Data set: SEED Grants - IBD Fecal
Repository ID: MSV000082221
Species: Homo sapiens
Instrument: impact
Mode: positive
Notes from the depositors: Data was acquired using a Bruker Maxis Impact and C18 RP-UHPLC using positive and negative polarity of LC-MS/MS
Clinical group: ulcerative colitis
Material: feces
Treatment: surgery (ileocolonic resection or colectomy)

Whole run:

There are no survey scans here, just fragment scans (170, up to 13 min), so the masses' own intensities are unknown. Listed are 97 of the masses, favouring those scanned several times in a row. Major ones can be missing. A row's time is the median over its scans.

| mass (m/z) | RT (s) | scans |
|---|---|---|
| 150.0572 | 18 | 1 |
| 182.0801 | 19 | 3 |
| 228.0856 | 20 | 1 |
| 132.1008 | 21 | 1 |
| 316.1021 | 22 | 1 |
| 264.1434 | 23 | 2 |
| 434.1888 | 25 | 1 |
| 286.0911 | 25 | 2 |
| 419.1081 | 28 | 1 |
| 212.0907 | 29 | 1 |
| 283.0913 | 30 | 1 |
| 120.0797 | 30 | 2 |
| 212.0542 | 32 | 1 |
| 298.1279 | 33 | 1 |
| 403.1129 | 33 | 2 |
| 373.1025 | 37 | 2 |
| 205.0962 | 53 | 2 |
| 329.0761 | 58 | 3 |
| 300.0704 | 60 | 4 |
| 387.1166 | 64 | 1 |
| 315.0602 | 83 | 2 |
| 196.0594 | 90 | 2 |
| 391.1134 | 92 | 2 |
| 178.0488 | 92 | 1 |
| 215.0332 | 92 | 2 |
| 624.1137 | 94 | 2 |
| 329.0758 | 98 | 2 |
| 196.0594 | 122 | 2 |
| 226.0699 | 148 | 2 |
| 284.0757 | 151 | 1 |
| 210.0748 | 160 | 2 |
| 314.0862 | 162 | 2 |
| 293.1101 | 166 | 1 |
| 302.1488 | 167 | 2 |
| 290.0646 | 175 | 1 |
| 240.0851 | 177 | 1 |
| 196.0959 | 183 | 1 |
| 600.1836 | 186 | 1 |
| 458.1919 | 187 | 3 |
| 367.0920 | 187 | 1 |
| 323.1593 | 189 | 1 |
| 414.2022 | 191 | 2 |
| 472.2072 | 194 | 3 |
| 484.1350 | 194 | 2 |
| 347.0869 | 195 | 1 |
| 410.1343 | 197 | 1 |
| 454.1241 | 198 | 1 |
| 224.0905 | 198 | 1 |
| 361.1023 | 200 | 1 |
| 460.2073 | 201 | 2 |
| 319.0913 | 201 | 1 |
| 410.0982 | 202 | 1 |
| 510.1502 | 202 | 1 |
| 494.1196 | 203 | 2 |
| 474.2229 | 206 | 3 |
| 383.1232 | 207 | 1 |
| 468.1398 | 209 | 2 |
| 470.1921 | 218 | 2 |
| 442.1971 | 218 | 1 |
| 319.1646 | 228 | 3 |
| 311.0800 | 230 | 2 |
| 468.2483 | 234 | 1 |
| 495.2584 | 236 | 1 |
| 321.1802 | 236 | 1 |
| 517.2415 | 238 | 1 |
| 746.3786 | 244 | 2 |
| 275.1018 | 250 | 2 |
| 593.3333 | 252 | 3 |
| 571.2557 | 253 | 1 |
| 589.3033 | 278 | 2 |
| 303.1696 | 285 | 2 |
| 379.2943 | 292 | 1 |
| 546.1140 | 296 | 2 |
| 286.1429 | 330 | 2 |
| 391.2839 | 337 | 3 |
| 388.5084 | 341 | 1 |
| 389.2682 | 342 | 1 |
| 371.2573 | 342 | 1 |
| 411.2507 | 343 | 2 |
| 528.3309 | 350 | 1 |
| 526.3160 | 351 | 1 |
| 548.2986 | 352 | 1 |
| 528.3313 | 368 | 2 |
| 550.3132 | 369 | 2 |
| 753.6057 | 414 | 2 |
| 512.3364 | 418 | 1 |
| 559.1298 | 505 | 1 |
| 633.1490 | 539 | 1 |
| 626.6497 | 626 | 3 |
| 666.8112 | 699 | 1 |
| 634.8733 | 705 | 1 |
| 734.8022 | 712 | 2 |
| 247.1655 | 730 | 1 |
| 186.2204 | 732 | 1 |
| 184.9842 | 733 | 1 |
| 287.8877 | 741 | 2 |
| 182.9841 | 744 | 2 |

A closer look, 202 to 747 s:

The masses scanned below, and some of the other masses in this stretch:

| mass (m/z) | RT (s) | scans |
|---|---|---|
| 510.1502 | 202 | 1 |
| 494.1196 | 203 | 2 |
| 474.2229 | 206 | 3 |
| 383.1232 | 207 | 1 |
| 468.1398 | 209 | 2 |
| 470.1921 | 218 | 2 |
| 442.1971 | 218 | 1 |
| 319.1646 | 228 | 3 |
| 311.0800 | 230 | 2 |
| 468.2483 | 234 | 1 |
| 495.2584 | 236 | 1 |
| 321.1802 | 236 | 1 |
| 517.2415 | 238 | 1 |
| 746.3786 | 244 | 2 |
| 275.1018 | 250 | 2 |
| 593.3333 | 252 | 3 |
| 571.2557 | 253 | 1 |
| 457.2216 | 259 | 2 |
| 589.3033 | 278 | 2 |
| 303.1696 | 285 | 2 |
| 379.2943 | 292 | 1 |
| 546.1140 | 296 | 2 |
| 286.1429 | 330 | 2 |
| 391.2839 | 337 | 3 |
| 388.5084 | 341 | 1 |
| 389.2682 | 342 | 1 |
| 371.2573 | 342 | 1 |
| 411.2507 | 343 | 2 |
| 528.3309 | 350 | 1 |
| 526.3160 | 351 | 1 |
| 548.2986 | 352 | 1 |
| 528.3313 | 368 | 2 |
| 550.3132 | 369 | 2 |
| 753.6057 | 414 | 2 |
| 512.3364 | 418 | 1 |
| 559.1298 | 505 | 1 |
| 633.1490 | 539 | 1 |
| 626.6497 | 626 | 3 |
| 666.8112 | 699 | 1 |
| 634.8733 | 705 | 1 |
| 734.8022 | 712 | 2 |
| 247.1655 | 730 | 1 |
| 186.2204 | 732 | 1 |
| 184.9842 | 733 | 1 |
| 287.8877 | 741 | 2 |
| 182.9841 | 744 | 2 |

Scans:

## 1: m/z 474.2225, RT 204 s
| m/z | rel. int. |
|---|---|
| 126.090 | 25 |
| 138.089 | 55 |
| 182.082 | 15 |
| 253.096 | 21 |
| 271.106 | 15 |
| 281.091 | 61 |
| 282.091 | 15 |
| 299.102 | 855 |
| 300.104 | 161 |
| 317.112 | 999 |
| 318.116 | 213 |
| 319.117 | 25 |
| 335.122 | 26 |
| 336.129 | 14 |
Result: Composition C24H32N3O7+; not identified further. (p = 0.96).
Assigned peaks: m/z 299.102 C16H15N2O4+ loss of C8H17NO3 | m/z 281.091 C16H13N2O3+ loss of C8H19NO4 | m/z 138.089 C8H12NO+

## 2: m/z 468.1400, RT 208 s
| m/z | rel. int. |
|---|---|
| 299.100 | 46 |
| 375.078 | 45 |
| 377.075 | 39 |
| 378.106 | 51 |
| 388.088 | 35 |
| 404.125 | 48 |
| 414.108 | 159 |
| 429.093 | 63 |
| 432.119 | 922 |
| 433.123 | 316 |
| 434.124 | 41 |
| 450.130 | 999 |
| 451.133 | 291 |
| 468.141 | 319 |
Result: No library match. Formula candidates: C23H22N3O8+ 0.78; C26H23NNaO6+ 0.18. If right, neutral C23H21N3O8, [M+H]+. Assuming C23H22N3O8+: peaks explained: 450.130 C23H20N3O7+, 432.119 C23H18N3O6+, 414.108 C23H16N3O5+, 404.125 C22H18N3O5+, 378.106 C20H16N3O5+, 375.078 C17H15N2O8+, 299.100 C16H15N2O4+. Losses from the precursor: 3 H2O to 414.108.

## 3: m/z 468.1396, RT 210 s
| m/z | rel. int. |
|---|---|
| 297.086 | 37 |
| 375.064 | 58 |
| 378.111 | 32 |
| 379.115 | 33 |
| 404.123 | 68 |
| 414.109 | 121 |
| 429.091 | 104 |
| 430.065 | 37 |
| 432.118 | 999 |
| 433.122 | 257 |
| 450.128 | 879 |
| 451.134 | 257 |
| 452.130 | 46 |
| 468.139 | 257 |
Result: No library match. Formula candidates: C23H22N3O8+ 0.30. Losses from the precursor: H2O to 450.128.

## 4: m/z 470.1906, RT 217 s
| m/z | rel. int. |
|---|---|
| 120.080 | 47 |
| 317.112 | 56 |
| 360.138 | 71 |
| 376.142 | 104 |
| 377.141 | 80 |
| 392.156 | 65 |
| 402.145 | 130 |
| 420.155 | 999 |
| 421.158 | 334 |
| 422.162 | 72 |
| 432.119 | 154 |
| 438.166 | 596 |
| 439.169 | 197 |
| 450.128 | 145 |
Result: Reads as metal adduct ion. (p = 0.52)

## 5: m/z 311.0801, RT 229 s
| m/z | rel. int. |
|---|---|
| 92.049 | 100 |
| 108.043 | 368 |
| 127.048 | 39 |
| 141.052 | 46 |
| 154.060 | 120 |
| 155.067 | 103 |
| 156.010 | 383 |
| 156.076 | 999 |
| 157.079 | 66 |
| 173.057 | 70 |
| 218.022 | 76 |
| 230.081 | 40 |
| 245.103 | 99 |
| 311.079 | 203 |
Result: Likely Sulfadimethoxine, COc1cc(NS(=O)(=O)c2ccc(N)cc2)nc(OC)n1 (C12H14N4O4S, [M+H]+). (p = 0.79).
Structure candidates for C12H14N4O4S [M+H]+, most likely first: Sulfadimethoxine, COc1cc(NS(=O)(=O)c2ccc(N)cc2)nc(OC)n1 (79%) | sulphamoprine, COc1cc(OC)nc(NS(=O)(=O)c2ccc(N)cc2)n1 (9%) | Sulfadoxine, COc1ncnc(NS(=O)(=O)c2ccc(N)cc2)c1OC (5%) | not listed (7%)
Assigned peaks: m/z 311.079 C12H15N4O4S+ precursor | m/z 245.103 C12H13N4O2+ loss of H2O2S | m/z 218.022 C6H8N3O4S+ from *S(=O)(=O)Nc1cc(OC)nc(OC)n1 | m/z 156.076 C6H10N3O2+ from *Nc1cc(OC)nc(OC)n1 | m/z 156.010 C6H6NO2S+ from *S(=O)(=O)c1ccc(N)cc1 | m/z 154.060 C6H8N3O2+ from *Nc1cc(OC)nc(OC)n1 | m/z 108.043 C6H6NO+ | m/z 92.049 C6H6N+ from *c1ccc(N)cc1

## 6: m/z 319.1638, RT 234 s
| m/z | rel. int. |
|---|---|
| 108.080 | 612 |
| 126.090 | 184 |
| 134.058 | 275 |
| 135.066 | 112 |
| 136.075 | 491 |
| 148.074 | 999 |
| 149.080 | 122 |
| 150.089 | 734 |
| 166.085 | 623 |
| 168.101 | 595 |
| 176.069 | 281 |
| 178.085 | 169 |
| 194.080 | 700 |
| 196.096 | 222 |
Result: C17H23N2O4+; most likely C17H22N2O4 as [M+H]+. No structure assigned. (p = 0.80).
Assigned peaks: m/z 196.096 C10H14NO3+ loss of C7H9NO | m/z 194.080 C10H12NO3+ loss of C7H11NO | m/z 178.085 C10H12NO2+ loss of C7H11NO2 | m/z 176.069 C10H10NO2+ loss of C7H13NO2 | m/z 168.101 C9H14NO2+ loss of C8H9NO2 | m/z 166.085 C9H12NO2+ loss of C8H11NO2 | m/z 150.089 C9H12NO+ loss of C8H11NO3 | m/z 148.074 C9H10NO+ loss of C8H13NO3 | m/z 136.075 C8H10NO+ loss of C9H13NO3 | m/z 134.058 C8H8NO+ loss of C9H15NO3 | m/z 126.090 C7H12NO+ loss of C10H11NO3 | m/z 108.080 C7H10N+

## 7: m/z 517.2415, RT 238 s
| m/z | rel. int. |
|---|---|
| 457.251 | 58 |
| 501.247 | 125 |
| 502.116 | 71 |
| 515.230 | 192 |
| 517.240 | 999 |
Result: Tentative composition C26H38NaO9+. This ion alone may not settle the call.

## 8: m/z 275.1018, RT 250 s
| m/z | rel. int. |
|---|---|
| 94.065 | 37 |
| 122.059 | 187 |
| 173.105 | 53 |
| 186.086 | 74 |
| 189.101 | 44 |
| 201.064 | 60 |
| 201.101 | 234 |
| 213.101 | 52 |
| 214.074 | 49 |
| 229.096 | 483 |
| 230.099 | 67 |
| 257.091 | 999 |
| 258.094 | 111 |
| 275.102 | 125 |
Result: C14H15N2O4+; most likely C14H14N2O4 as [M+H]+. No structure assigned. (p = 0.96).
Assigned peaks: m/z 275.102 C14H15N2O4+ precursor | m/z 257.091 C14H13N2O3+ loss of H2O | m/z 229.096 C13H13N2O2+ loss of CH2O2 | m/z 213.101 C13H13N2O+ loss of CH2O3 | m/z 201.101 C12H13N2O+ loss of C2H2O3 | m/z 201.064 C11H9N2O2+ loss of C3H6O2 | m/z 189.101 C11H13N2O+ loss of C3H2O3 | m/z 173.105 C11H13N2+ loss of C3H2O4 | m/z 122.059 C7H8NO+ loss of C7H7NO3

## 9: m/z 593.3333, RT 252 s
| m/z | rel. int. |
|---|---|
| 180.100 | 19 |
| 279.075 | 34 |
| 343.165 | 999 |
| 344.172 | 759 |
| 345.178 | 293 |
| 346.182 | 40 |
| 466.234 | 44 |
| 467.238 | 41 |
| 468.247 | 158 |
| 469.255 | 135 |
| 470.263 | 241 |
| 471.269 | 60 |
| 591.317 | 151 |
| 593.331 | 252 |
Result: C33H45N4O6+; most likely C33H44N4O6 as [M+H]+. No structure assigned. (p = 0.88). Likely class: Tetrapyrroles and derivatives.
Structure candidates for C33H44N4O6 [M+H]+, most likely first: CCC1=C(C)C(=O)NC1CC1=NC(=Cc2[nH]c(CC3NC(=O)C(CC)C3C)c(C)c2CCC(=O)O)C(CCC(=O)O)=C1C (in silico) (12%) | CCC=C(C)C(Cc1[nH]c(C=C2N=C(CC3NC(=O)C(C)=C3CC)C(C)=C2CCC(=O)O)c(CCC(=O)O)c1C)NC=O (4%) | not listed (84%)
Assigned peaks: m/z 593.331 C33H45N4O6+ precursor | m/z 469.255 C28H37O6+ loss of C5H8N4 | m/z 467.238 C28H35O6+ loss of C5H10N4 | m/z 466.234 C31H32NO3+ | m/z 344.172 C22H22N3O+

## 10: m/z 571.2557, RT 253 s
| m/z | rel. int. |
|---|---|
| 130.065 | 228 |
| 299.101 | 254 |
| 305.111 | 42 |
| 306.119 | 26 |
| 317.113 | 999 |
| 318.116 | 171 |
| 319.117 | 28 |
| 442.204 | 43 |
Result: C32H35N4O6+; most likely C32H34N4O6 as [M+H]+. No structure assigned. (p = 0.81).
Assigned peaks: m/z 305.111 C15H17N2O5+ | m/z 299.101 C16H15N2O4+ | m/z 130.065 C9H8N+

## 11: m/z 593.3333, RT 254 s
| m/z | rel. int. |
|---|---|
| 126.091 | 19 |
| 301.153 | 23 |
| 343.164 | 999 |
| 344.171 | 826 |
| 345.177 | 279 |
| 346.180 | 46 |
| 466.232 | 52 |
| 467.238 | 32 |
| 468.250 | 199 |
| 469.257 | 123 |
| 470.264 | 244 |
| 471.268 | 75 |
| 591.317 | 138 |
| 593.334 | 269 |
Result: C33H45N4O6+; most likely C33H44N4O6 as [M+H]+. No structure assigned. (p = 0.88). Likely class: Tetrapyrroles and derivatives.
Structure candidates for C33H44N4O6 [M+H]+, most likely first: CCC1=C(C)C(=O)NC1CC1=NC(=Cc2[nH]c(CC3NC(=O)C(CC)C3C)c(C)c2CCC(=O)O)C(CCC(=O)O)=C1C (in silico) (12%) | CCC=C(C)C(Cc1[nH]c(C=C2N=C(CC3NC(=O)C(C)=C3CC)C(C)=C2CCC(=O)O)c(CCC(=O)O)c1C)NC=O (4%) | not listed (84%)
Assigned peaks: m/z 593.334 C33H45N4O6+ precursor | m/z 469.257 C28H37O6+ loss of C5H8N4 | m/z 468.250 C31H34NO3+

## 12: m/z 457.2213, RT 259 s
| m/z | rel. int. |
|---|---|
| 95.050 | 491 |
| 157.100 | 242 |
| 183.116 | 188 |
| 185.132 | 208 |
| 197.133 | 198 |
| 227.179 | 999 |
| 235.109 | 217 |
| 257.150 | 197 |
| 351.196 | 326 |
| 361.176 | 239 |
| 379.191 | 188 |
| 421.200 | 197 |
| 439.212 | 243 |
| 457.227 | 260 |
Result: Tentative composition C26H33O7+. (p = 0.80).
Assigned peaks: m/z 439.212 C26H31O6+ loss of H2O | m/z 421.200 C26H29O5+ loss of 2 H2O | m/z 361.176 C24H25O3+ | m/z 351.196 C23H27O3+ loss of C3H6O4 | m/z 257.150 C17H21O2+ | m/z 235.109 C17H15O+ | m/z 227.179 C17H23+ | m/z 185.132 C14H17+ | m/z 183.116 C14H15+ | m/z 157.100 C12H13+

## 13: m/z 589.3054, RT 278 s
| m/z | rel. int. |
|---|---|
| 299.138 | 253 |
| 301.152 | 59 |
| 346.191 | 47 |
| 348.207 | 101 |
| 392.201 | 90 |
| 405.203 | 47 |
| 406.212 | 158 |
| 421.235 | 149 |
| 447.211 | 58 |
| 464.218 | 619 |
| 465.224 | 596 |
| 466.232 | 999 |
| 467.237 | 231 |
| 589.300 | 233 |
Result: C33H41N4O6+; most likely C33H40N4O6 as [M+H]+. No structure assigned. (p = 0.86).
Structure candidates for C33H40N4O6 [M+H]+, most likely first: CC=C1C(=CC2=NC(=Cc3[nH]c(CC4NC(=O)C(CC)=C4C)c(C)c3CCC(=O)O)C(CCC(=O)O)=C2C)NC(=O)C1C (in silico) (13%) | not listed (87%)
Assigned peaks: m/z 589.300 C33H41N4O6+ precursor | m/z 465.224 C28H33O6+ loss of C5H8N4 | m/z 447.211 C28H31O5+ loss of C5H10N4O | m/z 346.191 C22H24N3O+ | m/z 301.152 C17H21N2O3+ | m/z 299.138 C17H19N2O3+

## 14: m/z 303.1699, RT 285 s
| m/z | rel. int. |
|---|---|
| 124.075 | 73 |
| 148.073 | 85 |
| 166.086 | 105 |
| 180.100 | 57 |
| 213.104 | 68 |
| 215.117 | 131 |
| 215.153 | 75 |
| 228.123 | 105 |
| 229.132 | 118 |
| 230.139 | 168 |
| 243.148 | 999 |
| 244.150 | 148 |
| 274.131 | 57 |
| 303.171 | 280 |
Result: Tentatively CCC1=C(C)C(=O)NC1=Cc1[nH]c(C)c(CCC(=O)O)c1C or a related isomer (C17H22N2O3, [M+H]+). (p = 0.51).
Structure candidates for C17H22N2O3 [M+H]+, most likely first: CCC1=C(C)C(=O)NC1=Cc1[nH]c(C)c(CCC(=O)O)c1C (20%) | CCC1=C(CC)C(=Cc2[nH]cc(CCC(=O)O)c2C)NC1=O (4%) | CCC1=C(C)C(=O)NC1=Cc1cc(C)c(CCCC(=O)O)[nH]1 (3%) | not listed (73%)
Assigned peaks: m/z 303.171 C17H23N2O3+ precursor | m/z 243.148 C15H19N2O+ loss of C2H4O2 | m/z 229.132 C14H17N2O+ loss of C3H6O2 | m/z 215.153 C14H19N2+ loss of C3H4O3 | m/z 215.117 C13H15N2O+ loss of C4H8O2 | m/z 180.100 C10H14NO2+ loss of C7H9NO | m/z 166.086 C9H12NO2+ loss of C8H11NO | m/z 148.073 C9H10NO+ loss of C8H13NO2 | m/z 124.075 C7H10NO+ loss of C10H13NO2

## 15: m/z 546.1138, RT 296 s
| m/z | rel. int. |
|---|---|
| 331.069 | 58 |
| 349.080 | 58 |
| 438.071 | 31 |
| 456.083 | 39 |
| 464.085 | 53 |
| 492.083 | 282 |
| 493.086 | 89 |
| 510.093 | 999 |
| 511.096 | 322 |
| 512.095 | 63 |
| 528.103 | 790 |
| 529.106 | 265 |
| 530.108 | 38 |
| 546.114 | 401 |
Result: C27H20N3O10+; most likely C27H19N3O10 as [M+H]+. No structure assigned. (p = 0.88).
Structure candidates for C27H19N3O10 [M+H]+, most likely first: O=C(O)c1cc(N=C2C=C(Nc3ccc(O)c(C(=O)O)c3)C(=Nc3ccc(O)c(C(=O)O)c3)C=C2O)ccc1O (17%) | not listed (83%)
Assigned peaks: m/z 546.114 C27H20N3O10+ precursor | m/z 528.103 C27H18N3O9+ loss of H2O | m/z 510.093 C27H16N3O8+ loss of 2 H2O | m/z 492.083 C27H14N3O7+ loss of 3 H2O | m/z 464.085 C26H14N3O6+ | m/z 349.080 C19H13N2O5+ loss of C8H7NO5 | m/z 331.069 C19H11N2O4+

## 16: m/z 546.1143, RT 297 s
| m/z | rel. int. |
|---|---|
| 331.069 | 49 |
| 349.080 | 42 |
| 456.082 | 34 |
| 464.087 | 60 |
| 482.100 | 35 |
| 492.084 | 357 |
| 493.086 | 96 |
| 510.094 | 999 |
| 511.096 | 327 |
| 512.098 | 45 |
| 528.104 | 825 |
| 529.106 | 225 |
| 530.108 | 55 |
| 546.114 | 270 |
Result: C27H20N3O10+; most likely C27H19N3O10 as [M+H]+. No structure assigned. (p = 0.88).
Structure candidates for C27H19N3O10 [M+H]+, most likely first: O=C(O)c1cc(N=C2C=C(Nc3ccc(O)c(C(=O)O)c3)C(=Nc3ccc(O)c(C(=O)O)c3)C=C2O)ccc1O (17%) | not listed (83%)
Assigned peaks: m/z 546.114 C27H20N3O10+ precursor | m/z 528.104 C27H18N3O9+ loss of H2O | m/z 510.094 C27H16N3O8+ loss of 2 H2O | m/z 464.087 C26H14N3O6+ | m/z 331.069 C19H11N2O4+

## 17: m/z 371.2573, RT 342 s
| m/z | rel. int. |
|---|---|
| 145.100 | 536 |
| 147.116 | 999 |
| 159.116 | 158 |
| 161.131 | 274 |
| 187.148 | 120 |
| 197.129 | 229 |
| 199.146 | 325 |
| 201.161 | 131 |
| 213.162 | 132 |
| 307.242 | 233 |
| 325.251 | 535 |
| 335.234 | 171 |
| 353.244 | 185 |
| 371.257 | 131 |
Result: Composition C24H35O3+; not identified further. (p = 1.00).
Assigned peaks: m/z 371.257 C24H35O3+ precursor | m/z 353.244 C24H33O2+ loss of H2O | m/z 335.234 C24H31O+ loss of 2 H2O | m/z 325.251 C23H33O+ loss of CH2O2 | m/z 307.242 C23H31+ loss of CH2O2 + H2O | m/z 213.162 C16H21+ loss of C8H14O3 | m/z 201.161 C15H21+ loss of C9H14O3 | m/z 199.146 C15H19+ loss of C9H16O3 | m/z 187.148 C14H19+ loss of C10H16O3 | m/z 161.131 C12H17+ | m/z 159.116 C12H15+ | m/z 147.116 C11H15+ | m/z 145.100 C11H13+

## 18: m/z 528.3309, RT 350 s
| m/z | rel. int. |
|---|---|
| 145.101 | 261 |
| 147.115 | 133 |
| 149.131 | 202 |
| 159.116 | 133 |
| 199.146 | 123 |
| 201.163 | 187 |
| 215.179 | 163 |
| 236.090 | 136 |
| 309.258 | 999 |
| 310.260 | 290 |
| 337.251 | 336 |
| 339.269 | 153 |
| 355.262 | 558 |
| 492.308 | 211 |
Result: C31H46NO6+; most likely C31H45NO6 as [M+H]+. No structure assigned. A better scan would help confirm this. (p = 0.86).
Structure candidates for C31H45NO6 [M+H]+, most likely first: CC(CCC(=O)Nc1ccc(O)c(C(=O)O)c1)C1CCC2C3C(O)CC4CC(O)CCC4(C)C3CCC12C (13%) | not listed (87%)
Assigned peaks: m/z 492.308 C31H42NO4+ loss of 2 H2O | m/z 355.262 C24H35O2+ loss of C7H11NO4 | m/z 337.251 C24H33O+ loss of C7H13NO5 | m/z 309.258 C23H33+ | m/z 236.090 C12H14NO4+ | m/z 215.179 C16H23+ | m/z 201.163 C15H21+ | m/z 199.146 C15H19+ | m/z 159.116 C12H15+ | m/z 149.131 C11H17+ | m/z 147.115 C11H15+ | m/z 145.101 C11H13+

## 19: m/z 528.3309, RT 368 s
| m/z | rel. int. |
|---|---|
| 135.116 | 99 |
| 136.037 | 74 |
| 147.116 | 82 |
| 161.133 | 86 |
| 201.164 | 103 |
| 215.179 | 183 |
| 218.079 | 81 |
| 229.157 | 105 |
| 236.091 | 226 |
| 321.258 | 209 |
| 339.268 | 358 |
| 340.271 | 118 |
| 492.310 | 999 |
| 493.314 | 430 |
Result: C31H46NO6+; most likely C31H45NO6 as [M+H]+. No structure assigned. (p = 0.97).
Structure candidates for C31H45NO6 [M+H]+, most likely first: CC(CCC(=O)Nc1ccc(O)c(C(=O)O)c1)C1CCC2C3CCC4CC(O)CCC4(C)C3CC(O)C12C (in silico) (18%) | CC(CCC(=O)Nc1ccc(O)c(C(=O)O)c1)C1CCC2C3C(O)CC4CC(O)CCC4(C)C3CCC12C (6%) | not listed (76%)
Assigned peaks: m/z 492.310 C31H42NO4+ loss of 2 H2O | m/z 339.268 C24H35O+ loss of C7H11NO5 | m/z 321.258 C24H33+ | m/z 236.091 C12H14NO4+ | m/z 229.157 C16H21O+ | m/z 218.079 C12H12NO3+ | m/z 215.179 C16H23+ | m/z 201.164 C15H21+ | m/z 161.133 C12H17+ | m/z 147.116 C11H15+ | m/z 136.037 C7H6NO2+ | m/z 135.116 C10H15+

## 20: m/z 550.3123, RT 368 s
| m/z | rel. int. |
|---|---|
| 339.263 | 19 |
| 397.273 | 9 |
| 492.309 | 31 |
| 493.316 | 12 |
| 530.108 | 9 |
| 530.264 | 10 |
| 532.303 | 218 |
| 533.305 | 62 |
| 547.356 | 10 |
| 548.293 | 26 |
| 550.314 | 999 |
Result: Appears at about the same time as scan 19, and together they fit one molecule, C31H45NO6, as [M+H]+ there and [M+Na]+ here. The ion is then C31H45NNaO6+.
Structure candidates for C31H45NO6 [M+Na]+, most likely first: CC(CCC(=O)Nc1ccc(O)c(C(=O)O)c1)C1CCC2C3CCC4CC(O)CCC4(C)C3CC(O)C12C (in silico) (14%) | CC(CCC(=O)Nc1ccc(O)c(C(=O)O)c1)C1CCC2C3C(O)CC4CC(O)CCC4(C)C3CCC12C (10%) | not listed (76%)
Assigned peaks: m/z 550.314 C31H45NNaO6+ precursor | m/z 532.303 C31H43NNaO5+ loss of H2O | m/z 492.309 C31H42NO4+ | m/z 397.273 C26H37O3+ loss of C5H8NNaO3

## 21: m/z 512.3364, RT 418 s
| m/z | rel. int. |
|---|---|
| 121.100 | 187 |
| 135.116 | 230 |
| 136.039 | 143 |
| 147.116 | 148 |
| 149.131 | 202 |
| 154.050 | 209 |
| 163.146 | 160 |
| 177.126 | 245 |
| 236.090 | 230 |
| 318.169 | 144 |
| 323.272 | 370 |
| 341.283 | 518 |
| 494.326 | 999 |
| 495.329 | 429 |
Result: Composition C31H46NO5+; not identified further. (p = 0.98).
Assigned peaks: m/z 494.326 C31H44NO4+ loss of H2O | m/z 341.283 C24H37O+ loss of C7H9NO4 | m/z 323.272 C24H35+ loss of C7H11NO5 | m/z 318.169 C18H24NO4+ loss of C13H22O | m/z 236.090 C12H14NO4+ | m/z 177.126 C12H17O+ | m/z 163.146 C12H19+ | m/z 154.050 C7H8NO3+ | m/z 149.131 C11H17+ | m/z 147.116 C11H15+ | m/z 136.039 C7H6NO2+ | m/z 135.116 C10H15+ | m/z 121.100 C9H13+

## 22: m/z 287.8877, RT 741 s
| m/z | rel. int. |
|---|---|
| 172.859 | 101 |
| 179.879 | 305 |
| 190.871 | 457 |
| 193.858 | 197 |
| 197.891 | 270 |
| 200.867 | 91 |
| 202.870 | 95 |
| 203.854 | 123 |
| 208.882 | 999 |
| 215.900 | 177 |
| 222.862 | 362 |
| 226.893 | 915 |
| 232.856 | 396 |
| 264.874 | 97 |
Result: Reads as inorganic or metal-containing ion. (p = 0.80)

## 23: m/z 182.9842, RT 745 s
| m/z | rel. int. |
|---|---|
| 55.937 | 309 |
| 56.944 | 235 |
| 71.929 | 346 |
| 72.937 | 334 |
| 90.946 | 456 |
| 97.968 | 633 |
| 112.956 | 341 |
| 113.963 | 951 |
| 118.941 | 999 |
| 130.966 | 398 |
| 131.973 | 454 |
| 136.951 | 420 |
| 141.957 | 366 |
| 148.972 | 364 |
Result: Reads as inorganic or metal-containing ion. (p = 0.80)

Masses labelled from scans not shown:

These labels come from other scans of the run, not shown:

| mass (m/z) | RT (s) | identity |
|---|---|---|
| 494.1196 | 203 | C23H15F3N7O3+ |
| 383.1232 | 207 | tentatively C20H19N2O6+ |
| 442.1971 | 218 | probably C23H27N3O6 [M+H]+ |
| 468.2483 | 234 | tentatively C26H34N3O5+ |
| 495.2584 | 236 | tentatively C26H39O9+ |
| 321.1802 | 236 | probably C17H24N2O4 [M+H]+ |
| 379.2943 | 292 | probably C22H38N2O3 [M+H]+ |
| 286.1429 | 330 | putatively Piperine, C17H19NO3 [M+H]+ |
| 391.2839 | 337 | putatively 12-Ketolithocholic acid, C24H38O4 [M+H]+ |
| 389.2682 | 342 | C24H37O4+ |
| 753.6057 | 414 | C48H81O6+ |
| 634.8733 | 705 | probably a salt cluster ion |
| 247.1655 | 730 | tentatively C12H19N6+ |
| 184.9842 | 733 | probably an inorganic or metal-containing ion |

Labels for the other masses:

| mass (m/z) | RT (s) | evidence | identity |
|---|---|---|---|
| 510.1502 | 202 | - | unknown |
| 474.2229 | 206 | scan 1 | C24H32N3O7+ |
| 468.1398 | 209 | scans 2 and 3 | unknown |
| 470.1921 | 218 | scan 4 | probably a metal adduct ion |
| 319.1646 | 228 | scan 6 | probably C17H22N2O4 [M+H]+ |
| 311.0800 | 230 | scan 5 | likely Sulfadimethoxine, C12H14N4O4S [M+H]+, often an added standard |
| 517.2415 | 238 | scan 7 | tentatively C26H38NaO9+ |
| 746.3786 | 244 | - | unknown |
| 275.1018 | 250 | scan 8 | probably C14H14N2O4 [M+H]+ |
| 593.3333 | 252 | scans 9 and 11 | probably C33H44N4O6 [M+H]+ |
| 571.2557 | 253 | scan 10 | probably C32H34N4O6 [M+H]+ |
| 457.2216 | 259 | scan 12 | tentatively C26H33O7+ |
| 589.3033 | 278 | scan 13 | probably C33H40N4O6 [M+H]+ |
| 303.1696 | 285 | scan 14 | tentatively CCC1=C(C)C(=O)NC1=Cc1[nH]c(C)c(CCC(=O)O)c1C or an isomer, C17H22N2O3 [M+H]+ |
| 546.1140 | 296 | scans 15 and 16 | probably C27H19N3O10 [M+H]+ |
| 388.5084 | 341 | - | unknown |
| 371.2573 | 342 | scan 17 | C24H35O3+ |
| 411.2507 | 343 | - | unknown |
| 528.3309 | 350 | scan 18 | probably C31H45NO6 [M+H]+ |
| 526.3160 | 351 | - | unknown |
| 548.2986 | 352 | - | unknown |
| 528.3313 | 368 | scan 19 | probably C31H45NO6 [M+H]+ |
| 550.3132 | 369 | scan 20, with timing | probably [M+Na]+ of the molecule that gives 528.3313 (C31H45NO6) |
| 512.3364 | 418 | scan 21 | C31H46NO5+ |
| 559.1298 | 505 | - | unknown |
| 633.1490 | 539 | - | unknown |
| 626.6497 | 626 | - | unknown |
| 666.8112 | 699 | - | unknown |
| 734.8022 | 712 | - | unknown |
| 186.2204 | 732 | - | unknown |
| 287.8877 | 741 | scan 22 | probably an inorganic or metal-containing ion |
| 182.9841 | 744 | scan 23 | probably an inorganic or metal-containing ion |

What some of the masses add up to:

- At 368 s, 2 masses probably come from one molecule, C31H45NO6: 528.3313 [M+H]+ and 550.3132 [M+Na]+.